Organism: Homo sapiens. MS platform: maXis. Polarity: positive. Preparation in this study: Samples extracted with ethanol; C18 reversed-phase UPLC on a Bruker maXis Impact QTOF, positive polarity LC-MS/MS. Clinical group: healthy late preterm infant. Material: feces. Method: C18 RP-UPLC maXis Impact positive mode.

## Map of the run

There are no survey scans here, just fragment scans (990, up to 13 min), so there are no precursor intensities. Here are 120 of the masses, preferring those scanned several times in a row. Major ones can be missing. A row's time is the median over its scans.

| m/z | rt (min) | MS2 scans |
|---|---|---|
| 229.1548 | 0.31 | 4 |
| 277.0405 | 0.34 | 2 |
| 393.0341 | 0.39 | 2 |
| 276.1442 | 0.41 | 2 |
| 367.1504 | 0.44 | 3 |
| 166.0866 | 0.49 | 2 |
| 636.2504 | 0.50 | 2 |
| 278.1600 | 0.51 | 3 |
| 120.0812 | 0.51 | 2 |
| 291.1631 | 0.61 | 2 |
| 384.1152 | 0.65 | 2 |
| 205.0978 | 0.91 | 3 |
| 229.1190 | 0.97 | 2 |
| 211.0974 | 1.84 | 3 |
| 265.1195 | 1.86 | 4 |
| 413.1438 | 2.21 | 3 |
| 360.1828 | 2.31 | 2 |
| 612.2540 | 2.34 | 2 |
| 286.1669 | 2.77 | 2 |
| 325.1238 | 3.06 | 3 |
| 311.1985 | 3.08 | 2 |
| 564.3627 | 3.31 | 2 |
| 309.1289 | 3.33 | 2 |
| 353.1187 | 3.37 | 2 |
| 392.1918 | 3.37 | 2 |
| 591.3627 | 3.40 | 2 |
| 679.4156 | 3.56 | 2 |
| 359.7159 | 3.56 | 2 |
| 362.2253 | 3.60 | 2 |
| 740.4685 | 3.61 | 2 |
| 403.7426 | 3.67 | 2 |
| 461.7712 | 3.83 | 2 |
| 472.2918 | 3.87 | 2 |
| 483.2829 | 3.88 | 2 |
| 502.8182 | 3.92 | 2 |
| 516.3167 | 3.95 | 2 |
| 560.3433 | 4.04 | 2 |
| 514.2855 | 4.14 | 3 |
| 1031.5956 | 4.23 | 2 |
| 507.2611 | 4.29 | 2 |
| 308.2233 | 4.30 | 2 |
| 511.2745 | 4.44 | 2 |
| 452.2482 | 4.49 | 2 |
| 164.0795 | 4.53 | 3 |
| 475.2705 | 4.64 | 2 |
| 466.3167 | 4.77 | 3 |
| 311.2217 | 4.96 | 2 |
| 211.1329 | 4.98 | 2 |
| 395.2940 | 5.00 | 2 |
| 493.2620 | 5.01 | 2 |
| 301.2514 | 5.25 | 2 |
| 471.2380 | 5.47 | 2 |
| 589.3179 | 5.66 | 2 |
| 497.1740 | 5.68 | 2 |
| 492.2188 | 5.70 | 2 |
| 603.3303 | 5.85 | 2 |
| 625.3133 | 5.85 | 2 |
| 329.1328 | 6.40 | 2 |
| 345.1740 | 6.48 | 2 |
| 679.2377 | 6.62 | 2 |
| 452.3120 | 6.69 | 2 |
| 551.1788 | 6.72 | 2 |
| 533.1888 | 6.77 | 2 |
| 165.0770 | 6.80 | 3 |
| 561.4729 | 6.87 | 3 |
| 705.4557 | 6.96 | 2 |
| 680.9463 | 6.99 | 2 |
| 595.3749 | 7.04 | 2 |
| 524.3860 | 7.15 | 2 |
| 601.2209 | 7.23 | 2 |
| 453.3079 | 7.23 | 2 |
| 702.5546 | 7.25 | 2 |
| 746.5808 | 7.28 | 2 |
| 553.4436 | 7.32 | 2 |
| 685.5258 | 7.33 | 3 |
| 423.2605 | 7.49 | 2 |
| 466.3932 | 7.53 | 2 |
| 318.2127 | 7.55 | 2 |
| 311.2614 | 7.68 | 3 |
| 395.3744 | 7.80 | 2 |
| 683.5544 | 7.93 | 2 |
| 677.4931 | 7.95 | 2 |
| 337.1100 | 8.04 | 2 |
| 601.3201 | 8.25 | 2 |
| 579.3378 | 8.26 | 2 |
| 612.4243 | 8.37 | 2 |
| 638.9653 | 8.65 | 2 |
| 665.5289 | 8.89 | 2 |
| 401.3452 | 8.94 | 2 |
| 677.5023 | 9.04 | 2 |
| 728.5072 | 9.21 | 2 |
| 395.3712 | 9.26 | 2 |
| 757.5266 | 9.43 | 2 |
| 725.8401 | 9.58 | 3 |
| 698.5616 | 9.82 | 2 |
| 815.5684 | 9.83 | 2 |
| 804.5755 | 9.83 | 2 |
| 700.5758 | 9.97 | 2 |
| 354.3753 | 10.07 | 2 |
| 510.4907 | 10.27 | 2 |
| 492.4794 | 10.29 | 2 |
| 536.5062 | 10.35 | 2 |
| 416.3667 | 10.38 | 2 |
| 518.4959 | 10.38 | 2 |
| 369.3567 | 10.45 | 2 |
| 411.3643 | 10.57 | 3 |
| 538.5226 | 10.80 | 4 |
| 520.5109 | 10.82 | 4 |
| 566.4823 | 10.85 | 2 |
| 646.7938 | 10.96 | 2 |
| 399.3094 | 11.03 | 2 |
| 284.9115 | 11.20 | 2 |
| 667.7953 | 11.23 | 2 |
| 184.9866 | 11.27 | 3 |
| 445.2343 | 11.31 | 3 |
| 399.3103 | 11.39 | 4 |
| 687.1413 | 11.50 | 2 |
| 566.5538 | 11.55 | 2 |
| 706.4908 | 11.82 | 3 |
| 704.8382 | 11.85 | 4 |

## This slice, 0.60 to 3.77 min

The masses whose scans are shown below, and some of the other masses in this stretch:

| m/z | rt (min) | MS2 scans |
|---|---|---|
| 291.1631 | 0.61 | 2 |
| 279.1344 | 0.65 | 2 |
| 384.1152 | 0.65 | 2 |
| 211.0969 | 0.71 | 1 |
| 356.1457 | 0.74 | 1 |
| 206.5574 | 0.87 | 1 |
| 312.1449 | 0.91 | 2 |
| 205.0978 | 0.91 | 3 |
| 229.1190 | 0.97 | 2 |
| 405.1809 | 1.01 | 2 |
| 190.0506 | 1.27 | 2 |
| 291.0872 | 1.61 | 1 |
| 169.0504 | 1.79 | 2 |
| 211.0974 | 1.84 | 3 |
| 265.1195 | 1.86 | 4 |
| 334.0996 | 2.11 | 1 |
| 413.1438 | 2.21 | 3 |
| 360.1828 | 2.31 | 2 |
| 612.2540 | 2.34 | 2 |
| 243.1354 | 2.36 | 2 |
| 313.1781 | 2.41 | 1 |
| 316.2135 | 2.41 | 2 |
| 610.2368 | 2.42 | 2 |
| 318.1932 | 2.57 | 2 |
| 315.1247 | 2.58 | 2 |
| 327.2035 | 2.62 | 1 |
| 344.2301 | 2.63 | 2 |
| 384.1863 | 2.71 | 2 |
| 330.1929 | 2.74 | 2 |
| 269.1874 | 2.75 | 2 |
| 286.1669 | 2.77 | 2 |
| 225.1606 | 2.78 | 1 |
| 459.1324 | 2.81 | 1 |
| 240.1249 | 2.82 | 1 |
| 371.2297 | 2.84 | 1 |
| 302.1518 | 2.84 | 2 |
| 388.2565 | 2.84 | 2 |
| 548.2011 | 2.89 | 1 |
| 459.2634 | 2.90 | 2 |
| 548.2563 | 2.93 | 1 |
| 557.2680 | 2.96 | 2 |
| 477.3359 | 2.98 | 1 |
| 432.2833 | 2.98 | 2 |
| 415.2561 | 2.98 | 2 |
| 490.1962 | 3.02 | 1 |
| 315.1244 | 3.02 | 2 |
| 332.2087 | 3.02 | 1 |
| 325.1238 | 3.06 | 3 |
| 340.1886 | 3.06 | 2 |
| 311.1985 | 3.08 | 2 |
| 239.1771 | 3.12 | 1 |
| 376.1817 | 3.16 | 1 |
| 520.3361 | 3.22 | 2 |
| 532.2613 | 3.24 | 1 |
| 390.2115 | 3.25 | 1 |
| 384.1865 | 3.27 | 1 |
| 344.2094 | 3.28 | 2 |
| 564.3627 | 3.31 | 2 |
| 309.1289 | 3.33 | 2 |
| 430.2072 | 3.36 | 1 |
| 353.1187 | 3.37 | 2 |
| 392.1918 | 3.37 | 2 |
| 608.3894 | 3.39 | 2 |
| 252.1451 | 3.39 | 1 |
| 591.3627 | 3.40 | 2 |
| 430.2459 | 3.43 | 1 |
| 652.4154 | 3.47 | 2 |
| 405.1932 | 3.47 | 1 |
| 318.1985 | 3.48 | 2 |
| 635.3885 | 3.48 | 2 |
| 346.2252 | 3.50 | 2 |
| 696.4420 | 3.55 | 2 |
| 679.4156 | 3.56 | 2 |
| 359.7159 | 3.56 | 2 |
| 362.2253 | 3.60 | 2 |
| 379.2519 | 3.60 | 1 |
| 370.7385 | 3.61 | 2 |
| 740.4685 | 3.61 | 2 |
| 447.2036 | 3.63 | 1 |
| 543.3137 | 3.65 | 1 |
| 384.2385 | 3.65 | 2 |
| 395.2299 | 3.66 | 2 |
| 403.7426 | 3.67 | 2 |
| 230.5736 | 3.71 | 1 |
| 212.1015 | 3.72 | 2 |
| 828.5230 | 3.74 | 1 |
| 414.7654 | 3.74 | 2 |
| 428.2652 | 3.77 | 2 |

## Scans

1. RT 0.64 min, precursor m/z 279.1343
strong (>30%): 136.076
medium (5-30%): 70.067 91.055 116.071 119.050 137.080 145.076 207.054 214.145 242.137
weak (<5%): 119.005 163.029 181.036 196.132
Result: [M+H]+ of C14H18N2O4; a weak lead is tyrosyl-proline, NC(Cc1ccc(O)cc1)C(=O)N1CCCC1C(=O)O or something close to it. (p = 0.58). Likely class: Carboxylic acids and derivatives.
Fragment ions:
70.067: C4H8N+
91.055: C7H7+ loss of C7H12N2O4
116.071: C5H10NO2+ loss of C9H9NO2
119.050: C8H7O+ loss of C6H12N2O3
136.076: C8H10NO+ loss of C6H9NO3
145.076: C9H9N2+ loss of C5H10O4

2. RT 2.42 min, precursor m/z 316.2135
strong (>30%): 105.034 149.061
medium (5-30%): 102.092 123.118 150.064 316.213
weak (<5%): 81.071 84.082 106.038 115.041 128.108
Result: Ion C16H30NO5+, likely [M+H]+ of C16H29NO5; structure open. This scan alone may not settle the call. (p = 0.78).
Fragment ions:
102.092: C5H12NO+
105.034: C7H5O+
123.118: C9H15+ loss of C7H15NO5
149.061: C9H9O2+
316.213: C16H30NO5+ (precursor)
Ranked candidates for C16H29NO5 [M+H]+:
COC(=O)CCC(=O)OCCN1C(C)(C)CC(O)CC1(C)C, p=0.09
CC1(C)CC(OC(=O)CCCC(=O)O)CC(C)(C)N1CCO (in silico), p=0.03
other, p=0.88

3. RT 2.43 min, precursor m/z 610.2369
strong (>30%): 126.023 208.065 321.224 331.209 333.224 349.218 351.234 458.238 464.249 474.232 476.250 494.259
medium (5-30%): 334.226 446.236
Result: Ion C26H44NO11S2+, likely [M+H]+ of C26H43NO11S2; structure open. This ion alone may not settle the call. (p = 0.76).
Fragment ions:
126.023: C2H8NO3S+
208.065: C7H14NO4S+

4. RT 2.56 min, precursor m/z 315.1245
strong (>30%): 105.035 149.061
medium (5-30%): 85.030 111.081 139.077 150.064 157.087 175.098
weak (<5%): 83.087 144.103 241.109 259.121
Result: [M+H]+ of C18H18O5; best candidate, uncertain: Diethylene glycol dibenzoate, O=C(OCCOCCOC(=O)c1ccccc1)c1ccccc1. (p = 0.54).
Fragment ions:
85.030: C4H5O2+
105.035: C7H5O+
111.081: C7H11O+
139.077: C8H11O2+ loss of C10H8O3
149.061: C9H9O2+ loss of C9H10O3
157.087: C8H13O3+ loss of C10H6O2
Ranked candidates for C18H18O5 [M+H]+:
Diethylene glycol dibenzoate, O=C(OCCOCCOC(=O)c1ccccc1)c1ccccc1, p=0.54
other, p=0.46

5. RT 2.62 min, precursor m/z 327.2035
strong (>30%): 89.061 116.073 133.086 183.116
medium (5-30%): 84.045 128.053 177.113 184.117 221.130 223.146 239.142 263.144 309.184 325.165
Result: [M+H]+ of C14H30O8, probably heptaethylene glycol, OCCOCCOCCOCCOCCOCCOCCO. (p = 0.87). Likely class: Organooxygen compounds.
Fragment ions:
89.061: C4H9O2+ (*CCOCCO)
133.086: C6H13O3+ (*CCOCCOCCO)
177.113: C8H17O4+ (*CCOCCOCCOCCO)
Ranked candidates for C14H30O8 [M+H]+:
heptaethylene glycol, OCCOCCOCCOCCOCCOCCOCCO, p=0.87
other, p=0.13

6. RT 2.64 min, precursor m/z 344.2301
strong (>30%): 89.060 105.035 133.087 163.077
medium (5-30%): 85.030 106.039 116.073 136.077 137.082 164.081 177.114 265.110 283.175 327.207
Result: Appears at about the same time as scan 5, and the two masses fit one molecule, C14H30O8, as [M+H]+ there and [M+NH4]+ here. [M+NH4]+ of C14H30O8, probably heptaethylene glycol, OCCOCCOCCOCCOCCOCCOCCO. (p = 0.87). Likely class: Organooxygen compounds.
Fragment ions:
85.030: C4H5O2+
89.060: C4H9O2+ (*CCOCCO)
105.035: C7H5O+
133.087: C6H13O3+ (*CCOCCOCCO)
137.082: C5H13O4+
163.077: C10H11O2+
177.114: C8H17O4+ (*CCOCCOCCOCCO)
283.175: C12H27O7+ (*OCCOCCOCCOCCOCCOCCO)
Ranked candidates for C14H30O8 [M+NH4]+:
heptaethylene glycol, OCCOCCOCCOCCOCCOCCOCCO, p=0.87
other, p=0.13

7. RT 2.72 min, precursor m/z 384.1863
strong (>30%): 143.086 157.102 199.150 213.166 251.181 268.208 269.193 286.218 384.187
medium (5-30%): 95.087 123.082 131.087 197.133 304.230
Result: Ion C19H30NO5S+, likely [M+H]+ of C19H29NO5S; structure open. (p = 0.85). Likely class: Steroids and steroid derivatives.
Fragment ions:
95.087: C7H11+
123.082: C8H11O+
131.087: C10H11+
143.086: C11H11+
157.102: C12H13+
197.133: C15H17+
199.150: C15H19+ loss of C4H11NO5S
213.166: C16H21+ loss of C3H9NO5S
251.181: C16H27S+ loss of C3H3NO5
268.208: C16H30NS+ loss of C3O5
269.193: C16H29OS+ loss of C3HNO4
286.218: C19H28NO+ loss of H2O4S
304.230: C19H30NO2+ loss of SO3
384.187: C19H30NO5S+ (precursor)

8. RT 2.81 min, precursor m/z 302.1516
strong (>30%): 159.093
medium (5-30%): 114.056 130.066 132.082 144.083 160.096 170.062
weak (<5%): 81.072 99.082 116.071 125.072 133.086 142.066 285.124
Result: [M+H]+ of C16H19N3O3; probably trp-pro, NC(Cc1c[nH]c2ccccc12)C(=O)N1CCCC1C(=O)O or a near isomer. (p = 0.84). Likely class: Carboxylic acids and derivatives.
Fragment ions:
81.072: C6H9+
114.056: C5H8NO2+ loss of C11H12N2O
116.071: C5H10NO2+ loss of C11H10N2O
130.066: C9H8N+ loss of C7H12N2O3
132.082: C9H10N+ loss of C7H10N2O3
142.066: C10H8N+ loss of C6H12N2O3
144.083: C10H10N+ loss of C6H10N2O3
159.093: C10H11N2+ loss of C6H9NO3
170.062: C11H8NO+ loss of C5H12N2O2

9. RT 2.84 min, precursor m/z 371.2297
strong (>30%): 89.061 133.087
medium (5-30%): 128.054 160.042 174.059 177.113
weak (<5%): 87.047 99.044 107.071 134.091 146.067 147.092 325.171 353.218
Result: [M+H]+ of C16H34O9, probably Octaethylene glycol, OCCOCCOCCOCCOCCOCCOCCOCCO. (p = 0.88). Likely class: Organooxygen compounds.
Fragment ions:
89.061: C4H9O2+ (*CCOCCO)
99.044: C5H7O2+
133.087: C6H13O3+ (*CCOCCOCCO)
177.113: C8H17O4+ (*CCOCCOCCOCCO)
Ranked candidates for C16H34O9 [M+H]+:
Octaethylene glycol, OCCOCCOCCOCCOCCOCCOCCOCCO, p=0.88
other, p=0.12

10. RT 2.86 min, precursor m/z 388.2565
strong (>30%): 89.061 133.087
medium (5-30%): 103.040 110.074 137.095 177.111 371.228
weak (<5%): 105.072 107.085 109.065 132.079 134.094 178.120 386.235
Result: Comes out with scan 9, and the two masses fit one molecule, C16H34O9, as [M+H]+ there and [M+NH4]+ here. [M+NH4]+ of C16H34O9, probably Octaethylene glycol, OCCOCCOCCOCCOCCOCCOCCOCCO. (p = 0.85). Likely class: Organooxygen compounds.
Fragment ions:
89.061: C4H9O2+ (*CCOCCO)
103.040: C4H7O3+
105.072: C8H9+
107.085: C8H11+
109.065: C7H9O+
133.087: C6H13O3+ (*CCOCCOCCO)
137.095: C9H13O+
371.228: C16H35O9+ loss of NH3
Ranked candidates for C16H34O9 [M+NH4]+:
Octaethylene glycol, OCCOCCOCCOCCOCCOCCOCCOCCO, p=0.85
other, p=0.15

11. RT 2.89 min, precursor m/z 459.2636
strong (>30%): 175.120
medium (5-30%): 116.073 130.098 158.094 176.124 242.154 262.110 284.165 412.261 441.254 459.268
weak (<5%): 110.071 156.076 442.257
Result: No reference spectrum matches. No confident formula. Mass differences fit H2O to 441.254. Fragments with one fitting formula: 116.073 C5H10NO2+.

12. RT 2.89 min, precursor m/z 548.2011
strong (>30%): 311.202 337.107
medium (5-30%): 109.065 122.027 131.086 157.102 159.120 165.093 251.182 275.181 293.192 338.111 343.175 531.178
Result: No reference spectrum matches. Tentative formulas, best first: C33H30N3O3S+, score 0.10. Mass differences fit NH3 to 531.178.

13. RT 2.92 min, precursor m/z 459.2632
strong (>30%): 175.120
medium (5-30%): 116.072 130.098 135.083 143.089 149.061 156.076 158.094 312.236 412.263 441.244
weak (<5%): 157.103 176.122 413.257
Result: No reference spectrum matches. Tentative formulas, best first: C24H35N4O5+, score 0.21. Fragments with one fitting formula: 116.072 C5H10NO2+.

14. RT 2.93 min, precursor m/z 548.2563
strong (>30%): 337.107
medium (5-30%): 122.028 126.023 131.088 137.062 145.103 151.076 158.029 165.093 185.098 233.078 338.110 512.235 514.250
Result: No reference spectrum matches. No confident formula. Mass differences fit 2 H2O to 512.235.

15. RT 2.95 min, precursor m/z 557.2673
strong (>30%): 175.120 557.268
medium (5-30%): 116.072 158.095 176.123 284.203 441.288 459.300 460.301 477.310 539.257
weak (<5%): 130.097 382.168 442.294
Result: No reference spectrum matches. No confident formula. Mass differences fit H2O to 539.257. Fragments with one fitting formula: 116.072 C5H10NO2+.

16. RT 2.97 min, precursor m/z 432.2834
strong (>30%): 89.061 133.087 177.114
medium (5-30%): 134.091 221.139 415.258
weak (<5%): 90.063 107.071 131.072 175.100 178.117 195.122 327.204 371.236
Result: [M+NH4]+ of C18H38O10, probably Nonaethylene glycol, OCCOCCOCCOCCOCCOCCOCCOCCOCCO. (p = 0.87). Likely class: Organooxygen compounds.
Fragment ions:
89.061: C4H9O2+ (*CCOCCO)
133.087: C6H13O3+ (*CCOCCOCCO)
177.114: C8H17O4+ (*CCOCCOCCOCCO)
221.139: C10H21O5+ (*CCOCCOCCOCCOCCO)
415.258: C18H39O10+ loss of NH3
Ranked candidates for C18H38O10 [M+NH4]+:
Nonaethylene glycol, OCCOCCOCCOCCOCCOCCOCCOCCOCCO, p=0.87
other, p=0.13

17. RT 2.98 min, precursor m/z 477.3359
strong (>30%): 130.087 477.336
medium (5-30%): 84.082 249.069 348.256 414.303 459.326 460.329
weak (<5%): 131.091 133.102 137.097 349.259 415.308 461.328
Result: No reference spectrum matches. Tentative formulas, best first: C27H45N2O5+, score 0.55. If C27H45N2O5+: peaks explained: 459.326 C27H43N2O4+, 414.303 C26H40NO3+, 348.256 C21H34NO3+, 137.097 C9H13O+, 133.102 C10H13+, 130.087 C6H12NO2+, 84.082 C5H10N+. Mass differences fit H2O to 459.326.

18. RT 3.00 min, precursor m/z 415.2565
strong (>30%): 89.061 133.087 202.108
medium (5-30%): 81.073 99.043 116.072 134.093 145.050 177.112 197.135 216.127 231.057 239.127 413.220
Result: Elutes with scan 16, and together they fit one molecule, C18H38O10, as [M+NH4]+ there and [M+H]+ here. [M+H]+ of C18H38O10, probably Nonaethylene glycol, OCCOCCOCCOCCOCCOCCOCCOCCOCCO. (p = 0.76). Likely class: Organooxygen compounds.
Fragment ions:
89.061: C4H9O2+ (*CCOCCO)
99.043: C5H7O2+
133.087: C6H13O3+ (*CCOCCOCCO)
145.050: C6H9O4+
177.112: C8H17O4+ (*CCOCCOCCOCCO)
197.135: C15H17+
Ranked candidates for C18H38O10 [M+H]+:
Nonaethylene glycol, OCCOCCOCCOCCOCCOCCOCCOCCOCCO, p=0.76
other, p=0.24

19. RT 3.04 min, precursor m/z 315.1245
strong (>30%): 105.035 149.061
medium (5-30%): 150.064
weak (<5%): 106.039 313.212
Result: [M+H]+ of C18H18O5; best candidate, uncertain: Diethylene glycol dibenzoate, O=C(OCCOCCOC(=O)c1ccccc1)c1ccccc1. (p = 0.56).
Fragment ions:
105.035: C7H5O+
149.061: C9H9O2+ loss of C9H10O3
Ranked candidates for C18H18O5 [M+H]+:
Diethylene glycol dibenzoate, O=C(OCCOCCOC(=O)c1ccccc1)c1ccccc1, p=0.56
other, p=0.44

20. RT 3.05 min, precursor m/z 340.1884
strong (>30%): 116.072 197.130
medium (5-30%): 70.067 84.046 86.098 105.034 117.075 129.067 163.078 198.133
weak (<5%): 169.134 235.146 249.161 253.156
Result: Ion C16H26N3O5+, likely [M+H]+ of C16H25N3O5; structure open. (p = 0.75).
Fragment ions:
70.067: C4H8N+
84.046: C4H6NO+
86.098: C5H12N+
105.034: C7H5O+
116.072: C5H10NO2+
129.067: C5H9N2O2+
163.078: C10H11O2+ loss of C6H15N3O3
197.130: C10H17N2O2+ loss of C6H9NO3
Ranked candidates for C16H25N3O5 [M+H]+:
CCC(C)C(NC(=O)C1CCC(=O)N1)C(=O)N1CCCC1C(=O)O, p=0.33
CC(C)CC(NC(=O)C1CCC(=O)N1)C(=O)N1CCCC1C(=O)O, p=0.09
other, p=0.58

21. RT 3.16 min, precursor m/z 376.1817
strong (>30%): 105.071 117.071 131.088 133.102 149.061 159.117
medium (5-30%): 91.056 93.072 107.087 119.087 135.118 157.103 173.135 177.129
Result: Ion formula probably C17H30NO6S+. (p = 0.78).
Fragment ions:
91.056: C7H7+
93.072: C7H9+
105.071: C8H9+
107.087: C8H11+
117.071: C9H9+
119.087: C9H11+
133.102: C10H13+
135.118: C10H15+
149.061: C9H9O2+
157.103: C12H13+
159.117: C12H15+
177.129: C12H17O+ loss of C5H13NO5S

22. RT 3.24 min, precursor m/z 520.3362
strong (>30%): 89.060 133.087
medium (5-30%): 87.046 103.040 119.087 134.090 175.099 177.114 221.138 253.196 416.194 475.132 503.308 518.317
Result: [M+NH4]+ of C22H46O12; best candidate, uncertain: undecaethylene glycol, OCCOCCOCCOCCOCCOCCOCCOCCOCCOCCOCCO. (p = 0.55).
Fragment ions:
87.046: C4H7O2+
89.060: C4H9O2+
103.040: C4H7O3+
119.087: C9H11+
133.087: C6H13O3+
175.099: C8H15O4+
177.114: C8H17O4+
221.138: C10H21O5+
253.196: C19H25+
503.308: C22H47O12+ loss of NH3
Ranked candidates for C22H46O12 [M+NH4]+:
undecaethylene glycol, OCCOCCOCCOCCOCCOCCOCCOCCOCCOCCOCCO, p=0.55
CCOC(O)COCCOCCOCCOCCOCCOCCOCCOCCOCCO, p=0.04
other, p=0.41

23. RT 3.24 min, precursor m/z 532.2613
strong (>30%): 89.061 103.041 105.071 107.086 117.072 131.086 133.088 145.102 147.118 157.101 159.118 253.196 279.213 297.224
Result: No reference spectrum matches. No confident formula. Fragments with one fitting formula: 89.061 C4H9O2+. Possible markers: 89.061 (polyethylene glycol unit).

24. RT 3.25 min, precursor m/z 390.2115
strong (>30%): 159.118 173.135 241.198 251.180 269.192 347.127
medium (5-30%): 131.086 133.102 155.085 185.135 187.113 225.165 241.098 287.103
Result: Ion C22H32NO3S+, likely [M+H]+ of C22H31NO3S; structure open. (p = 0.74).
Fragment ions:
131.086: C10H11+
133.102: C10H13+
155.085: C12H11+
159.118: C12H15+
173.135: C13H17+
187.113: C13H15O+
225.165: C17H21+ loss of C5H11NO3S
251.180: C19H23+ loss of C3H9NO3S

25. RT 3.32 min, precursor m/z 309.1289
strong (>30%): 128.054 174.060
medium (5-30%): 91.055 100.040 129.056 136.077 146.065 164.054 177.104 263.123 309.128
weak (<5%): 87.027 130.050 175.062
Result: [M+H]+ of C15H20N2O3S, probably benzylpenilloic acid, CC1(C)SC(CNC(=O)Cc2ccccc2)NC1C(=O)O. (p = 0.79). Likely class: Carboxylic acids and derivatives.
Fragment ions:
87.027: C4H7S+
91.055: C7H7+ benzyl/tropylium
100.040: C4H6NO2+
128.054: C6H10NS+ loss of C9H11NO3
130.050: C5H8NO3+ loss of C10H13NS
136.077: C8H10NO+ (*NC(=O)Cc1ccccc1)
146.065: C6H12NOS+ loss of C9H9NO2
164.054: C9H10NS+ loss of C6H11NO3
174.060: C7H12NO2S+ (*CC1NC(C(=O)O)C(C)(C)S1)
177.104: C10H13N2O+ loss of C5H8O2S
263.123: C14H19N2OS+ loss of CH2O2
309.128: C15H21N2O3S+ (precursor)
Ranked candidates for C15H20N2O3S [M+H]+:
benzylpenilloic acid, CC1(C)SC(CNC(=O)Cc2ccccc2)NC1C(=O)O, p=0.79
other, p=0.21

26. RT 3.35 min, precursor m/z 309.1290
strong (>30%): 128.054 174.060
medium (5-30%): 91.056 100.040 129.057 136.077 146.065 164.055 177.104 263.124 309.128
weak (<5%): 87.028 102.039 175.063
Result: [M+H]+ of C15H20N2O3S, probably benzylpenilloic acid, CC1(C)SC(CNC(=O)Cc2ccccc2)NC1C(=O)O. (p = 0.78). Likely class: Carboxylic acids and derivatives.
Fragment ions:
87.028: C4H7S+
91.056: C7H7+ benzyl/tropylium
100.040: C4H6NO2+
128.054: C6H10NS+ loss of C9H11NO3
136.077: C8H10NO+ (*NC(=O)Cc1ccccc1)
146.065: C6H12NOS+ loss of C9H9NO2
164.055: C9H10NS+ loss of C6H11NO3
174.060: C7H12NO2S+ (*CC1NC(C(=O)O)C(C)(C)S1)
177.104: C10H13N2O+ loss of C5H8O2S
263.124: C14H19N2OS+ loss of CH2O2
309.128: C15H21N2O3S+ (precursor)
Ranked candidates for C15H20N2O3S [M+H]+:
benzylpenilloic acid, CC1(C)SC(CNC(=O)Cc2ccccc2)NC1C(=O)O, p=0.78
other, p=0.22

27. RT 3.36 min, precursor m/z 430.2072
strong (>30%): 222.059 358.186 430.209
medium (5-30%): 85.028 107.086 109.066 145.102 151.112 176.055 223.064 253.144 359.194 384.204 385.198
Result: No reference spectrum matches. Tentative formulas, best first: C20H32NO9+, score 0.48; C24H32NO4S+, score 0.16. Mass differences fit CH2O2 to 384.204.

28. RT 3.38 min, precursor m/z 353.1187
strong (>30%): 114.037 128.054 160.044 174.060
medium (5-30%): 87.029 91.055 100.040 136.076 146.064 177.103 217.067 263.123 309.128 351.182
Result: [M+H]+ of C16H20N2O5S; best candidate, uncertain: Benzylpenicilloic acid, CC1(C)SC(C(NC(=O)Cc2ccccc2)C(=O)O)NC1C(=O)O. (p = 0.67). Likely class: Carboxylic acids and derivatives.
Fragment ions:
87.029: C4H7S+
91.055: C7H7+
100.040: C4H6NO2+
114.037: C5H8NS+
128.054: C6H10NS+
136.076: C8H10NO+
146.064: C6H12NOS+
160.044: C6H10NO2S+ loss of C10H11NO3
174.060: C7H12NO2S+ loss of C9H9NO3
177.103: C10H13N2O+ loss of C6H8O4S
263.123: C14H19N2OS+ loss of C2H2O4
309.128: C15H21N2O3S+ loss of CO2
Ranked candidates for C16H20N2O5S [M+H]+:
Benzylpenicilloic acid, CC1(C)SC(C(NC(=O)Cc2ccccc2)C(=O)O)NC1C(=O)O, p=0.67
CC1(C)C(C(=O)O)N2C(=O)C(NC(=O)Cc3ccccc3)C2[SH]1O, p=0.07
other, p=0.26

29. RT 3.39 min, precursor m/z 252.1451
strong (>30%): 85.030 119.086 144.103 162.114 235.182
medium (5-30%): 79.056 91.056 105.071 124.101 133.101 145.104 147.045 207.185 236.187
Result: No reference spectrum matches. No confident formula. Fragments with one fitting formula: 79.056 C6H7+.

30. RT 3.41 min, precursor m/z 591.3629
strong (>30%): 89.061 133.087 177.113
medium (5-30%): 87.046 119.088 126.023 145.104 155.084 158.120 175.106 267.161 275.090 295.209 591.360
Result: [M+H]+ of C26H54O14, probably HO-PEG13-OH, OCCOCCOCCOCCOCCOCCOCCOCCOCCOCCOCCOCCOCCO. (p = 0.85). Likely class: Organooxygen compounds.
Fragment ions:
87.046: C4H7O2+
89.061: C4H9O2+ (*CCOCCO)
119.088: C9H11+
133.087: C6H13O3+ (*CCOCCOCCO)
145.104: C11H13+
177.113: C8H17O4+ (*CCOCCOCCOCCO)
267.161: C15H23O4+
295.209: C21H27O+
591.360: C26H55O14+ (precursor)
Ranked candidates for C26H54O14 [M+H]+:
HO-PEG13-OH, OCCOCCOCCOCCOCCOCCOCCOCCOCCOCCOCCOCCOCCO, p=0.85
other, p=0.15

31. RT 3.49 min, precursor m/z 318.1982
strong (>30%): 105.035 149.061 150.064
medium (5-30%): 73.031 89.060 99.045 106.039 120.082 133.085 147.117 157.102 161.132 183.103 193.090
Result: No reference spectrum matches. No confident formula. Fragments with one fitting formula: 89.060 C4H9O2+. Possible markers: 89.060 (polyethylene glycol unit).

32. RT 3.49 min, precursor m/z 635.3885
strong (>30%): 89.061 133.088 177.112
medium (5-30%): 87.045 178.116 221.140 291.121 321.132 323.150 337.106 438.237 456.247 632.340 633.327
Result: [M+H]+ of C28H58O15, probably HO-PEG14-OH, OCCOCCOCCOCCOCCOCCOCCOCCOCCOCCOCCOCCOCCOCCO. (p = 0.76). Likely class: Organooxygen compounds.
Fragment ions:
87.045: C4H7O2+
89.061: C4H9O2+ (*CCOCCO)
133.088: C6H13O3+ (*CCOCCOCCO)
177.112: C8H17O4+ (*CCOCCOCCOCCO)
221.140: C10H21O5+ (*CCOCCOCCOCCOCCO)
323.150: C17H23O6+
Ranked candidates for C28H58O15 [M+H]+:
HO-PEG14-OH, OCCOCCOCCOCCOCCOCCOCCOCCOCCOCCOCCOCCOCCOCCO, p=0.76
other, p=0.24

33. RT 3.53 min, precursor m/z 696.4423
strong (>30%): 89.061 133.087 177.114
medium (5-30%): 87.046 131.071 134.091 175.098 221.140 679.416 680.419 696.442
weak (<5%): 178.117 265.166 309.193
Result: [M+NH4]+ of C30H62O16, probably HO-PEG15-OH, OCCOCCOCCOCCOCCOCCOCCOCCOCCOCCOCCOCCOCCOCCOCCO. This scan alone may not settle the call. (p = 0.74).
Fragment ions:
87.046: C4H7O2+
89.061: C4H9O2+ (*CCOCCO)
131.071: C6H11O3+
133.087: C6H13O3+ (*CCOCCOCCO)
175.098: C8H15O4+
177.114: C8H17O4+ (*CCOCCOCCOCCO)
221.140: C10H21O5+ (*CCOCCOCCOCCOCCO)
265.166: C12H25O6+ (*CCOCCOCCOCCOCCOCCO)
679.416: C30H63O16+ loss of NH3
696.442: C30H66NO16+ (precursor)
Ranked candidates for C30H62O16 [M+NH4]+:
HO-PEG15-OH, OCCOCCOCCOCCOCCOCCOCCOCCOCCOCCOCCOCCOCCOCCOCCO, p=0.74
other, p=0.26

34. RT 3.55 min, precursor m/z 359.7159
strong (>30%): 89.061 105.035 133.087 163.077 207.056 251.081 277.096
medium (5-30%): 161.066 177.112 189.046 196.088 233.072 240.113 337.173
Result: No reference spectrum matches. No confident formula. Fragments with one fitting formula: 89.061 C4H9O2+. Possible markers: 89.061 (polyethylene glycol unit).

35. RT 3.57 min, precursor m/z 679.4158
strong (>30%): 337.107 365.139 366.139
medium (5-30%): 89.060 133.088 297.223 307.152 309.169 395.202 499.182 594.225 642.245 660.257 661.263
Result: Elutes with scan 33, and together they fit one molecule, C30H62O16, as [M+NH4]+ there and [M+H]+ here. The ion is then C30H63O16+.

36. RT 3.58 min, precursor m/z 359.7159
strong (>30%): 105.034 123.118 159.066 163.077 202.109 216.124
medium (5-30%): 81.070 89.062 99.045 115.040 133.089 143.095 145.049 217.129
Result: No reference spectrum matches. No confident formula. Fragments with one fitting formula: 123.118 C9H15+, 89.062 C4H9O2+. Possible markers: 89.062 (polyethylene glycol unit).

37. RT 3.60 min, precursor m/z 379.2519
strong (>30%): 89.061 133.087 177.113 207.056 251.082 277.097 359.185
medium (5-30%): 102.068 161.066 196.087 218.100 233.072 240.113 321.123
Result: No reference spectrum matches. No confident formula. Fragments with one fitting formula: 89.061 C4H9O2+. Possible markers: 89.061 (polyethylene glycol unit).

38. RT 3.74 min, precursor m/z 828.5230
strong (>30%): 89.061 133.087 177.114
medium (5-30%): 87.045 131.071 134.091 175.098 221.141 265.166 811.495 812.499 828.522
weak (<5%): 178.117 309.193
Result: [M+NH4]+ of C36H74O19; best candidate, uncertain: OCCOCCOCCOCCOCCOCCOCCOCCOCCOCCOCCOCCOCCOCCOCCOCCOCCOCCO. (p = 0.66). Likely class: Organooxygen compounds.
Fragment ions:
87.045: C4H7O2+
89.061: C4H9O2+
131.071: C6H11O3+
133.087: C6H13O3+
175.098: C8H15O4+
177.114: C8H17O4+
221.141: C10H21O5+
265.166: C12H25O6+
811.495: C36H75O19+ loss of NH3
828.522: C36H78NO19+ (precursor)
Ranked candidates for C36H74O19 [M+NH4]+:
OCCOCCOCCOCCOCCOCCOCCOCCOCCOCCOCCOCCOCCOCCOCCOCCOCCOCCO, p=0.66
other, p=0.34

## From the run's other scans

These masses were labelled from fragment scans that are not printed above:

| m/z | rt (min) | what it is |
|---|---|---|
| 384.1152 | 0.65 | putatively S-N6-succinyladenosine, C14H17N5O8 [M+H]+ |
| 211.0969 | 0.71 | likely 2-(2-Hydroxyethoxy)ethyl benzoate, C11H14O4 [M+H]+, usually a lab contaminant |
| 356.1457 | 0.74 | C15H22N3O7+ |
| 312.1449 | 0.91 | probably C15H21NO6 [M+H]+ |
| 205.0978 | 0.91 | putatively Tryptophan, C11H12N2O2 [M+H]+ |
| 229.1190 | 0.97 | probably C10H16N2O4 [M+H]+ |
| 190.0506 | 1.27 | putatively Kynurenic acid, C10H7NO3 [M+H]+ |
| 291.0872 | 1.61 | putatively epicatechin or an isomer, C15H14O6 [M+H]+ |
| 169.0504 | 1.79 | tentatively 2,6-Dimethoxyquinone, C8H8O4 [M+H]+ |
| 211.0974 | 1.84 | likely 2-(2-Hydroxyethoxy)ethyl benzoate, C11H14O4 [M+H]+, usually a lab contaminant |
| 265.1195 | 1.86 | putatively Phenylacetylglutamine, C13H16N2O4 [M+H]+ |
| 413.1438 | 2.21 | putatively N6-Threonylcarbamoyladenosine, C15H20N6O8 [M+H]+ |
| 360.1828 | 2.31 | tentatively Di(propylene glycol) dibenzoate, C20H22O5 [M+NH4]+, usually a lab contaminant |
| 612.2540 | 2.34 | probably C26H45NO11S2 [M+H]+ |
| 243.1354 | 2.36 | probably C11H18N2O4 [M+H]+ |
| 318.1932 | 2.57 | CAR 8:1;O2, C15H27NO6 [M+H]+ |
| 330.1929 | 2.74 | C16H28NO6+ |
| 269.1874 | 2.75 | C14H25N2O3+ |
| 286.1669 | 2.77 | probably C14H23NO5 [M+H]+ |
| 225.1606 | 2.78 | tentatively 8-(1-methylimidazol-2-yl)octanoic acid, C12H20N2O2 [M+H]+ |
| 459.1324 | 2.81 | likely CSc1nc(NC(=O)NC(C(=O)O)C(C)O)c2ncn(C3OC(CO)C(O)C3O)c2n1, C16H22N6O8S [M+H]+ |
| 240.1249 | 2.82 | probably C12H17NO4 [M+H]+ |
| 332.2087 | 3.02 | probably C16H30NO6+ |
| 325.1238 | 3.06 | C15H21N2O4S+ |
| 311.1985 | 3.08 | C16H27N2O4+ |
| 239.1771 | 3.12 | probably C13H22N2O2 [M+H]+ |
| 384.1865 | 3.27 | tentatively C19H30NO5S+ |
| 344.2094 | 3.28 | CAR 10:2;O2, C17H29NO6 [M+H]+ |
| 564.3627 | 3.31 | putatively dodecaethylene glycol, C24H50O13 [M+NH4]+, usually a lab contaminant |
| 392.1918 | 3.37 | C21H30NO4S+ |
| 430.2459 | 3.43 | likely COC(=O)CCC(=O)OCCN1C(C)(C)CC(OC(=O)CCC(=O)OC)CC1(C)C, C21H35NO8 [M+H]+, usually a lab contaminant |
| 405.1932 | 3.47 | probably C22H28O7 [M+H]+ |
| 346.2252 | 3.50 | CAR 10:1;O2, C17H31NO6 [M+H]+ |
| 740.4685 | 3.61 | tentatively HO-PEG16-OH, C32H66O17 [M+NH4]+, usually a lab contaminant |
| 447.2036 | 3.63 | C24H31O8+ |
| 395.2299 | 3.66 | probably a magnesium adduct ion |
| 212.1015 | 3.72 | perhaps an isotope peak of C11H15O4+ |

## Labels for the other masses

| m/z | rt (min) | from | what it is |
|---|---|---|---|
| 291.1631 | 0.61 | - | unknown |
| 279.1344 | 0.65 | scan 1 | tentatively tyrosyl-proline or an isomer, C14H18N2O4 [M+H]+ |
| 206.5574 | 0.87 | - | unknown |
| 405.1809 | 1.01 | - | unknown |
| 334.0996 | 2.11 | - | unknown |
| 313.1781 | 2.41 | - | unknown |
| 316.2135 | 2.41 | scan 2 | probably C16H29NO5 [M+H]+ |
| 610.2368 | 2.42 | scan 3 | probably C26H43NO11S2 [M+H]+ |
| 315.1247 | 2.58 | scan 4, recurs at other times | tentatively Diethylene glycol dibenzoate, C18H18O5 [M+H]+, usually a lab contaminant (perhaps background, or a peak's tail) |
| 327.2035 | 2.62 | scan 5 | likely heptaethylene glycol, C14H30O8 [M+H]+, usually a lab contaminant |
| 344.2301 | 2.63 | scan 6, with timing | probably [M+NH4]+ of the molecule that gives 327.2035 (likely heptaethylene glycol), usually a lab contaminant |
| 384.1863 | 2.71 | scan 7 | probably C19H29NO5S [M+H]+ |
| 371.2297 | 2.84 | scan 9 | likely Octaethylene glycol, C16H34O9 [M+H]+, usually a lab contaminant |
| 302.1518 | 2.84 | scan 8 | likely trp-pro or an isomer, C16H19N3O3 [M+H]+ |
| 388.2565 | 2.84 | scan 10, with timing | probably [M+NH4]+ of the molecule that gives 371.2297 (likely Octaethylene glycol), usually a lab contaminant |
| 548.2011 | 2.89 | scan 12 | unknown |
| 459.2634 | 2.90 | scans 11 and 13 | unknown |
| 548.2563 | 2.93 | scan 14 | unknown |
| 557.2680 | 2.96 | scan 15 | unknown |
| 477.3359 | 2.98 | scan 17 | unknown |
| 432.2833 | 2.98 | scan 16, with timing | probably [M+NH4]+ of the molecule that gives 415.2561 (likely Nonaethylene glycol), usually a lab contaminant |
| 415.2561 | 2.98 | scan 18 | likely Nonaethylene glycol, C18H38O10 [M+H]+, usually a lab contaminant |
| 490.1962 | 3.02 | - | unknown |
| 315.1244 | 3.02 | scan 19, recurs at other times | tentatively Diethylene glycol dibenzoate, C18H18O5 [M+H]+, usually a lab contaminant (perhaps background, or a peak's tail) |
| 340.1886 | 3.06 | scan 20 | probably C16H25N3O5 [M+H]+ |
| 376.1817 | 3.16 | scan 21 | tentatively C17H30NO6S+ |
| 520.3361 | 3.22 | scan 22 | tentatively undecaethylene glycol, C22H46O12 [M+NH4]+, usually a lab contaminant |
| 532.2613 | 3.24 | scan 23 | unknown |
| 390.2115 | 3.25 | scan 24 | probably C22H31NO3S [M+H]+ |
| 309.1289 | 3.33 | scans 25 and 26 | likely benzylpenilloic acid, C15H20N2O3S [M+H]+ |
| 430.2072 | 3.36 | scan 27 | unknown |
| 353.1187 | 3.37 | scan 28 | tentatively Benzylpenicilloic acid, C16H20N2O5S [M+H]+ |
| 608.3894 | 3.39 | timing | probably [M+NH4]+ of the molecule that gives 591.3627 (likely HO-PEG13-OH), usually a lab contaminant |
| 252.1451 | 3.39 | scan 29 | unknown |
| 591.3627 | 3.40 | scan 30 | likely HO-PEG13-OH, C26H54O14 [M+H]+, usually a lab contaminant |
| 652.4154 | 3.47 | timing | probably [M+NH4]+ of the molecule that gives 635.3885 (likely HO-PEG14-OH), usually a lab contaminant |
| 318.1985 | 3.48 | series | probably a PEG-type polymer or detergent, in a series with steps of C2H4O |
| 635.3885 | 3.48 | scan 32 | likely HO-PEG14-OH, C28H58O15 [M+H]+, usually a lab contaminant |
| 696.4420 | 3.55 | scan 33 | likely HO-PEG15-OH, C30H62O16 [M+NH4]+, usually a lab contaminant |
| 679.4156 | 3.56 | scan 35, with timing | probably [M+H]+ of the molecule that gives 696.4420 (likely HO-PEG15-OH), usually a lab contaminant |
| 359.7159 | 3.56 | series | probably a PEG-type polymer or detergent, in a series with steps of C2H4O |
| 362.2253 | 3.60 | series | probably a PEG-type polymer or detergent, in a series with steps of C2H4O |
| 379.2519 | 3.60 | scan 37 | unknown |
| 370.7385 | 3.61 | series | probably a PEG-type polymer or detergent, in a series with steps of C2H4O |
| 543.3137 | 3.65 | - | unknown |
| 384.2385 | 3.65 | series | probably a PEG-type polymer or detergent, in a series with steps of C2H4O |
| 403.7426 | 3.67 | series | probably a PEG-type polymer or detergent, in a series with steps of C2H4O |
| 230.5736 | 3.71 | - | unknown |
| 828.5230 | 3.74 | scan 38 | tentatively OCCOCCOCCOCCOCCOCCOCCOCCOCCOCCOCCOCCOCCOCCOCCOCCOCCOCCO, C36H74O19 [M+NH4]+, usually a lab contaminant |
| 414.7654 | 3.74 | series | probably a PEG-type polymer or detergent, in a series with steps of C2H4O |
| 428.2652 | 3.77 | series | probably a PEG-type polymer or detergent, in a series with steps of C2H4O |

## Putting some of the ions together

- At 2.62 min, 2 masses probably come from one molecule, likely heptaethylene glycol (C14H30O8), usually a lab contaminant: 327.2035 [M+H]+ and 344.2301 [M+NH4]+.
- At 2.84 min, 2 masses probably come from one molecule, likely Octaethylene glycol (C16H34O9), usually a lab contaminant: 371.2297 [M+H]+ and 388.2565 [M+NH4]+.
- At 2.98 min, 2 masses probably come from one molecule, likely Nonaethylene glycol (C18H38O10), usually a lab contaminant: 415.2561 [M+H]+ and 432.2833 [M+NH4]+.
- At 3.40 min, 2 masses probably come from one molecule, likely HO-PEG13-OH (C26H54O14), usually a lab contaminant: 591.3627 [M+H]+ and 608.3894 [M+NH4]+.
- At 3.48 min, 2 masses probably come from one molecule, likely HO-PEG14-OH (C28H58O15), usually a lab contaminant: 635.3885 [M+H]+ and 652.4154 [M+NH4]+.
- At 3.55 min, 2 masses probably come from one molecule, likely HO-PEG15-OH (C30H62O16), usually a lab contaminant: 696.4420 [M+NH4]+ and 679.4156 [M+H]+.